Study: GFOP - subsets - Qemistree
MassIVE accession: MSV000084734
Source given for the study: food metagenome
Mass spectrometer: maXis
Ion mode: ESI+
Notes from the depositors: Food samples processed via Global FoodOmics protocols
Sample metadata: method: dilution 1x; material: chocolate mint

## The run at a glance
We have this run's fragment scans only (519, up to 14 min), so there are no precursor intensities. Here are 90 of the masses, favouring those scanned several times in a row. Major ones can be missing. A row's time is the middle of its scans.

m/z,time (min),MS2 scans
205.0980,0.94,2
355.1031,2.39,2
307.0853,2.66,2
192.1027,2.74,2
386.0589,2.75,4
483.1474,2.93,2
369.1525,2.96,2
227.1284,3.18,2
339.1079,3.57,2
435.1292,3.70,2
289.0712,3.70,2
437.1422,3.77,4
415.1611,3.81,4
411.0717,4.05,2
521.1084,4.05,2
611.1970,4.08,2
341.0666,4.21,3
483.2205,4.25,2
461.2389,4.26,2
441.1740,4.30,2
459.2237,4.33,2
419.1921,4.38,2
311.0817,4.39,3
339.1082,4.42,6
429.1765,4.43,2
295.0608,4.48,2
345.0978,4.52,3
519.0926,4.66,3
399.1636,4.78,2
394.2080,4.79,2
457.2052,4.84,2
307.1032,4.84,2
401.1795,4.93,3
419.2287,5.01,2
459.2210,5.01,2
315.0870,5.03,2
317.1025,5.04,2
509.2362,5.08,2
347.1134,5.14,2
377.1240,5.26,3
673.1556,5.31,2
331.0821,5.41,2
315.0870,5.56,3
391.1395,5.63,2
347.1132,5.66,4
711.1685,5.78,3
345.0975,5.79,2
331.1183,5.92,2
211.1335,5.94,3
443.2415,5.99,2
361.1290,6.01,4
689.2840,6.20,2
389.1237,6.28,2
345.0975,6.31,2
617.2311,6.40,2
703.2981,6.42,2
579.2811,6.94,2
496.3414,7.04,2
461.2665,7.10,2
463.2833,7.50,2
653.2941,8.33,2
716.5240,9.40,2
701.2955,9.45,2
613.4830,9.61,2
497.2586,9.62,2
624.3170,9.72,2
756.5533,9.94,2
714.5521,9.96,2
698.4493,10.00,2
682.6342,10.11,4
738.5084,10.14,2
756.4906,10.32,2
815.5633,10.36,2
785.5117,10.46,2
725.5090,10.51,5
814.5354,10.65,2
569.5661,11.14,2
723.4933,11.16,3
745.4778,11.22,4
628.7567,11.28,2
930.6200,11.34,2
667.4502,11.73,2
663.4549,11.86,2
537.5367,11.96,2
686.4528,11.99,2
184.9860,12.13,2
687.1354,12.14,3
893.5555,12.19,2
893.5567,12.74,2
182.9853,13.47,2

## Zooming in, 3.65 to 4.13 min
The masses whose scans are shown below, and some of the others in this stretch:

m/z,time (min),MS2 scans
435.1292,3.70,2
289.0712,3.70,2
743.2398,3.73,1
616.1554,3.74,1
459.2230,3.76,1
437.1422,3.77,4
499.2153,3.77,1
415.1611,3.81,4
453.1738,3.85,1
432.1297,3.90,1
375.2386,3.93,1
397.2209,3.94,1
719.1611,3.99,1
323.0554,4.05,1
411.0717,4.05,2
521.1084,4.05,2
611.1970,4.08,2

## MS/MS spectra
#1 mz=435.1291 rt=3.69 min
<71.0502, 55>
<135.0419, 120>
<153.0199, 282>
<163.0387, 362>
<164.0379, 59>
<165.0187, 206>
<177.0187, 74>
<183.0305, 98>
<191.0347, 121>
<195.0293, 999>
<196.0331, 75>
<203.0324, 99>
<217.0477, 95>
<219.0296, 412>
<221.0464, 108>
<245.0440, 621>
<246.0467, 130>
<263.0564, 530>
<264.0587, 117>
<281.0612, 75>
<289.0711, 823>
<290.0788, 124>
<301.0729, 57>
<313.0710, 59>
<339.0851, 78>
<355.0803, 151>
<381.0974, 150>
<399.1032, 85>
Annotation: Assigned ions: 289.0711 C15H13O6+, 263.0564 C13H11O6+, 219.0296 C11H7O5+, 195.0293 C9H7O5+. C21H23O10+; most likely C21H22O10 as [M+H]+. No structure assigned. Likely class: Flavonoids.

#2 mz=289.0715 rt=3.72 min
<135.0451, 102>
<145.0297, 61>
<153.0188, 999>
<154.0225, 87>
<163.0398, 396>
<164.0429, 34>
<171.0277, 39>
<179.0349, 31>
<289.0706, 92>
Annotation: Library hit: Eriodictyol; C15H12O6; [M+H]+; c12cc(O)cc(O)c1C(=O)CC(c1ccc(O)c(O)c1)O2. Alternative with the same formula: O=C1c2cc(O)cc(O)c2OCC1c1ccc(O)c(O)c1. Class: Flavonoids.

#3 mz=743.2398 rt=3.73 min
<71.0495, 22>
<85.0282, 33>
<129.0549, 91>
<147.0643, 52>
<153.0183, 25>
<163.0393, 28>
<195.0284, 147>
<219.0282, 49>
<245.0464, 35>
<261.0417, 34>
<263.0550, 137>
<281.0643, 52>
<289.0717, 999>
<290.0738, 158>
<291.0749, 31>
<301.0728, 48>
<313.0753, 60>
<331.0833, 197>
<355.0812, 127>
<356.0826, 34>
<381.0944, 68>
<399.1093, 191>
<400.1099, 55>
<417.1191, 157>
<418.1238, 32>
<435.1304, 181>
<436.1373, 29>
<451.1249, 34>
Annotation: C33H43O19+; most likely C33H42O19 as [M+H]+. No structure assigned. Likely class: Flavonoids.

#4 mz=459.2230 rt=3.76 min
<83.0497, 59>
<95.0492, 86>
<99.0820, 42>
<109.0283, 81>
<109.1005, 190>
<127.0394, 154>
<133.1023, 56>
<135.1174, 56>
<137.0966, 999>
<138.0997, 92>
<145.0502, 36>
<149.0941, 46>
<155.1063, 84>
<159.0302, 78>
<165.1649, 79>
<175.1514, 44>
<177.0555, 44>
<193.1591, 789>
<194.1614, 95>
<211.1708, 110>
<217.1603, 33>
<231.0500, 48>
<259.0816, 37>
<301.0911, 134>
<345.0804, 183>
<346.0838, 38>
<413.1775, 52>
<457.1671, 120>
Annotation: Assigned product ions: 193.1591 C13H21O+, 137.0966 C9H13O+. C22H35O10+; most likely C22H34O10 as [M+H]+. No structure assigned.
Possible structures for C22H34O10 [M+H]+ (probability): CC1=CC(=O)CC(C)(C)C1CCC(C)OC1OC(COC(=O)CC(=O)O)C(O)C(O)C1O: 0.30; something else: 0.70

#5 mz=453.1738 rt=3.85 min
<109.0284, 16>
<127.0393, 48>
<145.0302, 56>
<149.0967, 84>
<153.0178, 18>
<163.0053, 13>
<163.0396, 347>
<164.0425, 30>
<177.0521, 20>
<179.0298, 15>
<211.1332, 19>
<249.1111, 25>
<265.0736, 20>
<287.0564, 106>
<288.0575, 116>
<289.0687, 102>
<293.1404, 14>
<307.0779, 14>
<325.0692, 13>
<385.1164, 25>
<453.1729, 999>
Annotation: By mass alone: 149.0967 C10H13O+, 127.0393 C6H7O3+.

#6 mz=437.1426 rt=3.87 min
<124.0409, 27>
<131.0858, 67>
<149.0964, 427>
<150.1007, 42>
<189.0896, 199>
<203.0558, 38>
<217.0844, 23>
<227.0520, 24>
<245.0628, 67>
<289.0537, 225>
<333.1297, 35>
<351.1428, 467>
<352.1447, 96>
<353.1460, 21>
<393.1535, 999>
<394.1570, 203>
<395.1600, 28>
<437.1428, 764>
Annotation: C19H26NaO10+; most likely C19H26O10 as [M+Na]+. No structure assigned.

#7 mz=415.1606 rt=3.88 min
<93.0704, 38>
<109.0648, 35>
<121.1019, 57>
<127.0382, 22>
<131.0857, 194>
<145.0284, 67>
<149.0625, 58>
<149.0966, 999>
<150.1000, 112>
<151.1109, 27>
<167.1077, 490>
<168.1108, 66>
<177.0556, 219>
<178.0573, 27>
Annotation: Appears at about the same time as scan 6, and together they fit one molecule, C19H26O10, as [M+Na]+ there and [M+H]+ here. So this ion is probably C19H27O10+.

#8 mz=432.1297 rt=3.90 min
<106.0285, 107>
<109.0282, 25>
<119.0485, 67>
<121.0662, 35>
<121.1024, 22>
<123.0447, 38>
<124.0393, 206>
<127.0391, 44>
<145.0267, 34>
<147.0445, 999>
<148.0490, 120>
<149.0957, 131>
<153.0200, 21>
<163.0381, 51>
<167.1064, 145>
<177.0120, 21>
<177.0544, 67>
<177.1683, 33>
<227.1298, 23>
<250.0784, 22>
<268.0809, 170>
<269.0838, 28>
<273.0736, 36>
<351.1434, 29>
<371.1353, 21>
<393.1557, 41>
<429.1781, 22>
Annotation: Fragment formulas: 167.1064 C10H15O2+, 149.0957 C10H13O+, 147.0445 C9H7O2+, 124.0393 C6H6NO2+. C21H22NO9+; most likely C21H21NO9 as [M+H]+. No structure assigned.
Possible structures for C21H21NO9 [M+H]+ (probability): O=C(C=Cc1ccc(O)cc1)OC1OC(COC(=O)c2cccnc2)C(O)C(O)C1O (in silico): 0.15; O=C(C=Cc1ccc(O)cc1)OCC1OC(OC(=O)c2cccnc2)C(O)C(O)C1O (in silico): 0.04; something else: 0.81

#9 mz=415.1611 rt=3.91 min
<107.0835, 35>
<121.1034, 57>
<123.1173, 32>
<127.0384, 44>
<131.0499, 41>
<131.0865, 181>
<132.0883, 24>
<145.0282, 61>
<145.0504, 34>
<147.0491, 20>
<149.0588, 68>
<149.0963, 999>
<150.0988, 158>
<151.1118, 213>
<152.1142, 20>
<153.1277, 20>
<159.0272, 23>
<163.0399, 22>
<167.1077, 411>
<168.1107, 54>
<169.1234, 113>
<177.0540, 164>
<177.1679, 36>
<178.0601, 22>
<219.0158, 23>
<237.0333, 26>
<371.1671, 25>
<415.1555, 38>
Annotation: Elutes with scan 6, and together they fit one molecule, C19H26O10, as [M+Na]+ there and [M+H]+ here. So this ion is probably C19H27O10+.

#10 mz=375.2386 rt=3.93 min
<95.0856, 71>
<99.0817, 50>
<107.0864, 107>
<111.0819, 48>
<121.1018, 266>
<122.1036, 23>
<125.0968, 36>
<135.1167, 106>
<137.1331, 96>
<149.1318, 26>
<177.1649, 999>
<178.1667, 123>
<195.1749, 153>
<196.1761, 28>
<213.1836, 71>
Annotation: Precursor loses C6H12O6 to 195.1749. Assigned product ions: 195.1749 C13H23O+, 177.1649 C13H21+, 121.1018 C9H13+, 107.0864 C8H11+. Tentatively Tsangane L 3-glucoside, CC1=C(CCC(C)O)C(C)(C)CC(OC2OC(CO)C(O)C(O)C2O)C1 or a related isomer (C19H34O7, [M+H]+). Likely class: Prenol lipids.
Possible structures for C19H34O7 [M+H]+ (probability): Tsangane L 3-glucoside, CC1=C(CCC(C)O)C(C)(C)CC(OC2OC(CO)C(O)C(O)C2O)C1: 0.34; CC1=C(CCC(C)OC2OC(CO)C(O)C(O)C2O)C(C)(C)CC(O)C1: 0.12; something else: 0.54

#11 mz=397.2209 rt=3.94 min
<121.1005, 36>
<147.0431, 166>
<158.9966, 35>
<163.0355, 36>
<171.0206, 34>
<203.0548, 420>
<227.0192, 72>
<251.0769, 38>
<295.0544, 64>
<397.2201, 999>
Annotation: Appears at about the same time as scan 10, and the two masses fit one molecule, C19H34O7, as [M+H]+ there and [M+Na]+ here. Tentatively Tsangane L 3-glucoside, CC1=C(CCC(C)O)C(C)(C)CC(OC2OC(CO)C(O)C(O)C2O)C1 or a related isomer (C19H34O7, [M+Na]+). Likely class: Prenol lipids. This ion alone may not settle the call.

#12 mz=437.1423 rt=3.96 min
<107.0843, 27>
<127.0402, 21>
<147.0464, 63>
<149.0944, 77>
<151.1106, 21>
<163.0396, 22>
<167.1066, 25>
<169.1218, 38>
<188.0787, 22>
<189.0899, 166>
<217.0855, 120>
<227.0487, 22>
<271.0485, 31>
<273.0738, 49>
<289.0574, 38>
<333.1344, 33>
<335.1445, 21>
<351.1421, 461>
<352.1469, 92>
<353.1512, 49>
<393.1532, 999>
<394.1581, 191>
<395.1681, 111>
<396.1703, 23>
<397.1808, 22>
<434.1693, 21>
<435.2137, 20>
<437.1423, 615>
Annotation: C19H26NaO10+; most likely C19H26O10 as [M+Na]+. No structure assigned.

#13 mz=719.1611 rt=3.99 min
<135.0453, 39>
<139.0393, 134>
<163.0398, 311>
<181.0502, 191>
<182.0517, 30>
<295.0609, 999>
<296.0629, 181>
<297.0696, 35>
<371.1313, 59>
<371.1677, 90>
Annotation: Best ion formula, uncertain: C36H31O16+.
Possible structures for C36H30O16 [M+H]+ (probability): Rabdosiin, O=C(OC(Cc1ccc(O)c(O)c1)C(=O)O)C1=Cc2cc(O)c(O)cc2C(c2ccc(O)c(O)c2)C1C(=O)OC(Cc1ccc(O)c(O)c1)C(=O)O: 0.17; Salvianolic acid B, O=C(C=Cc1ccc(O)c2c1C(C(=O)OC(Cc1ccc(O)c(O)c1)C(=O)O)C(c1ccc(O)c(O)c1)O2)OC(Cc1ccc(O)c(O)c1)C(=O)O: 0.04; O=C(OC(Cc1ccc(O)c(O)c1)C(=O)O)C1=Cc2ccc(O)c(O)c2C(c2ccc(O)c(O)c2)C1C(=O)OC(Cc1ccc(O)c(O)c1)C(=O)O: 0.03; something else: 0.76

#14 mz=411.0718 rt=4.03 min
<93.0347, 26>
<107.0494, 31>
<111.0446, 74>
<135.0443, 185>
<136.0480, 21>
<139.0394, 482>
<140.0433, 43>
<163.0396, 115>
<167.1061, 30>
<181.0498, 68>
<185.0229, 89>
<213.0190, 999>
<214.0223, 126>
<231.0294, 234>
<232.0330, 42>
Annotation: Fragment formulas: 231.0294 C12H7O5+, 139.0394 C7H7O3+, 135.0443 C8H7O2+. Best ion formula, uncertain: C21H15O9+.

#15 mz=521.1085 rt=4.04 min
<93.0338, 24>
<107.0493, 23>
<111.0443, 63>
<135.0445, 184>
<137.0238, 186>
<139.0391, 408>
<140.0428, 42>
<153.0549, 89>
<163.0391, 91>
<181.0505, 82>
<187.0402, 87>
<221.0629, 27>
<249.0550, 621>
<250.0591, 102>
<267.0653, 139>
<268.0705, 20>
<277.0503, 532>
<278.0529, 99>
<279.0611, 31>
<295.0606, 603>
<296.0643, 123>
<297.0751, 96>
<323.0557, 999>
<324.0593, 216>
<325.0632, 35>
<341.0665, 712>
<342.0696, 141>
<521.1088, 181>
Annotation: C27H21O11+; most likely C27H20O11 as [M+H]+. No structure assigned.
Possible structures for C27H22O12 [M+H-H2O]+ (probability): Lithospermic acid, O=C(C=Cc1ccc(O)c2c1C(C(=O)O)C(c1ccc(O)c(O)c1)O2)OC(Cc1ccc(O)c(O)c1)C(=O)O: 0.09; O=C(O)C=Cc1ccc(O)c2c1C(C(=O)OC(Cc1ccc(O)c(O)c1)C(=O)O)C(c1ccc(O)c(O)c1)O2: 0.08; something else: 0.83

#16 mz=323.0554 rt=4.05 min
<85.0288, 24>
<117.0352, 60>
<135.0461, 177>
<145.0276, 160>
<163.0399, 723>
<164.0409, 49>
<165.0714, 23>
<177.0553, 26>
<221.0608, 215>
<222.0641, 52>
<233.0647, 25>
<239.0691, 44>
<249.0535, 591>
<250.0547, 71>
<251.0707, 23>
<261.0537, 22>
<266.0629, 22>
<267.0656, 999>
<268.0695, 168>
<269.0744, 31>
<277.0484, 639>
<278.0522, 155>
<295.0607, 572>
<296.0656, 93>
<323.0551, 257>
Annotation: Precursor loses CO to 295.0607. Best ion formula, uncertain: C18H11O6+. This ion alone may not settle the call.

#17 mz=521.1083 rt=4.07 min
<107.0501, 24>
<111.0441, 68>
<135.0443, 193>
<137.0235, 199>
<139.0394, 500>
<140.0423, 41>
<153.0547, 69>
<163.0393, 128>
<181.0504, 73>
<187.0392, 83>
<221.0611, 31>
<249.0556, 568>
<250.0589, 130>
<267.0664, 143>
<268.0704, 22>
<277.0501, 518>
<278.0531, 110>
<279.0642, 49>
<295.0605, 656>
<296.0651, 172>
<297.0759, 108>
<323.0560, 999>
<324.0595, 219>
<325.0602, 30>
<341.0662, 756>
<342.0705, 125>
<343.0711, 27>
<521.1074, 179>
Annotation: C27H21O11+; most likely C27H20O11 as [M+H]+. No structure assigned.
Possible structures for C27H22O12 [M+H-H2O]+ (probability): Lithospermic acid, O=C(C=Cc1ccc(O)c2c1C(C(=O)O)C(c1ccc(O)c(O)c1)O2)OC(Cc1ccc(O)c(O)c1)C(=O)O: 0.09; O=C(O)C=Cc1ccc(O)c2c1C(C(=O)OC(Cc1ccc(O)c(O)c1)C(=O)O)C(c1ccc(O)c(O)c1)O2: 0.08; something else: 0.83

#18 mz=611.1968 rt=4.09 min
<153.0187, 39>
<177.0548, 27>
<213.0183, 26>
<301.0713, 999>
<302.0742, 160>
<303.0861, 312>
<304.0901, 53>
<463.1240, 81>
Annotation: [M+H]+ of C28H34O15; probably Hesperidin, COc1ccc(C2CC(=O)c3c(O)cc(OC4OC(COC5OC(C)C(O)C(O)C5O)C(O)C(O)C4O)cc3O2)cc1O or a near isomer.
Possible structures for C28H34O15 [M+H]+ (probability): Hesperidin, COc1ccc(C2CC(=O)c3c(O)cc(OC4OC(COC5OC(C)C(O)C(O)C5O)C(O)C(O)C4O)cc3O2)cc1O: 0.39; Neohesperidin, COc1ccc(C2CC(=O)c3c(O)cc(OC4OC(CO)C(O)C(O)C4OC4OC(C)C(O)C(O)C4O)cc3O2)cc1O: 0.11; something else: 0.50

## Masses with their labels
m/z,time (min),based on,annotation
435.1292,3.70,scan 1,probably C21H22O10 [M+H]+
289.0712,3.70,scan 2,"putatively Eriodictyol or an isomer, C15H12O6 [M+H]+"
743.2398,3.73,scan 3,probably C33H42O19 [M+H]+
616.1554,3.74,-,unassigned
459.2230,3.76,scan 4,probably C22H34O10 [M+H]+
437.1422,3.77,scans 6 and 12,probably C19H26O10 [M+Na]+
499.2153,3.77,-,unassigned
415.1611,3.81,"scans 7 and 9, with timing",probably [M+H]+ of the molecule that gives 437.1422 (C19H26O10)
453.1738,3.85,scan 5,unassigned
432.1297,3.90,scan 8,probably C21H21NO9 [M+H]+
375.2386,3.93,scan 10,"tentatively Tsangane L 3-glucoside or an isomer, C19H34O7 [M+H]+"
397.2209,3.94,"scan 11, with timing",probably [M+Na]+ of the molecule that gives 375.2386 (tentatively Tsangane L 3-glucoside or an isomer)
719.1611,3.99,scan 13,tentatively C36H31O16+
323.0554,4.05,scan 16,tentatively C18H11O6+
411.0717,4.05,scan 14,tentatively C21H15O9+
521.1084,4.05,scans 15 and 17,probably C27H20O11 [M+H]+
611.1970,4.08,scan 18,"likely Hesperidin or an isomer, C28H34O15 [M+H]+"

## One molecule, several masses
- At 3.77 min, 2 masses probably come from one molecule, C19H26O10: 437.1422 [M+Na]+ and 415.1611 [M+H]+.
- At 3.93 min, 2 masses probably come from one molecule, tentatively Tsangane L 3-glucoside or an isomer (C19H34O7): 375.2386 [M+H]+ and 397.2209 [M+Na]+.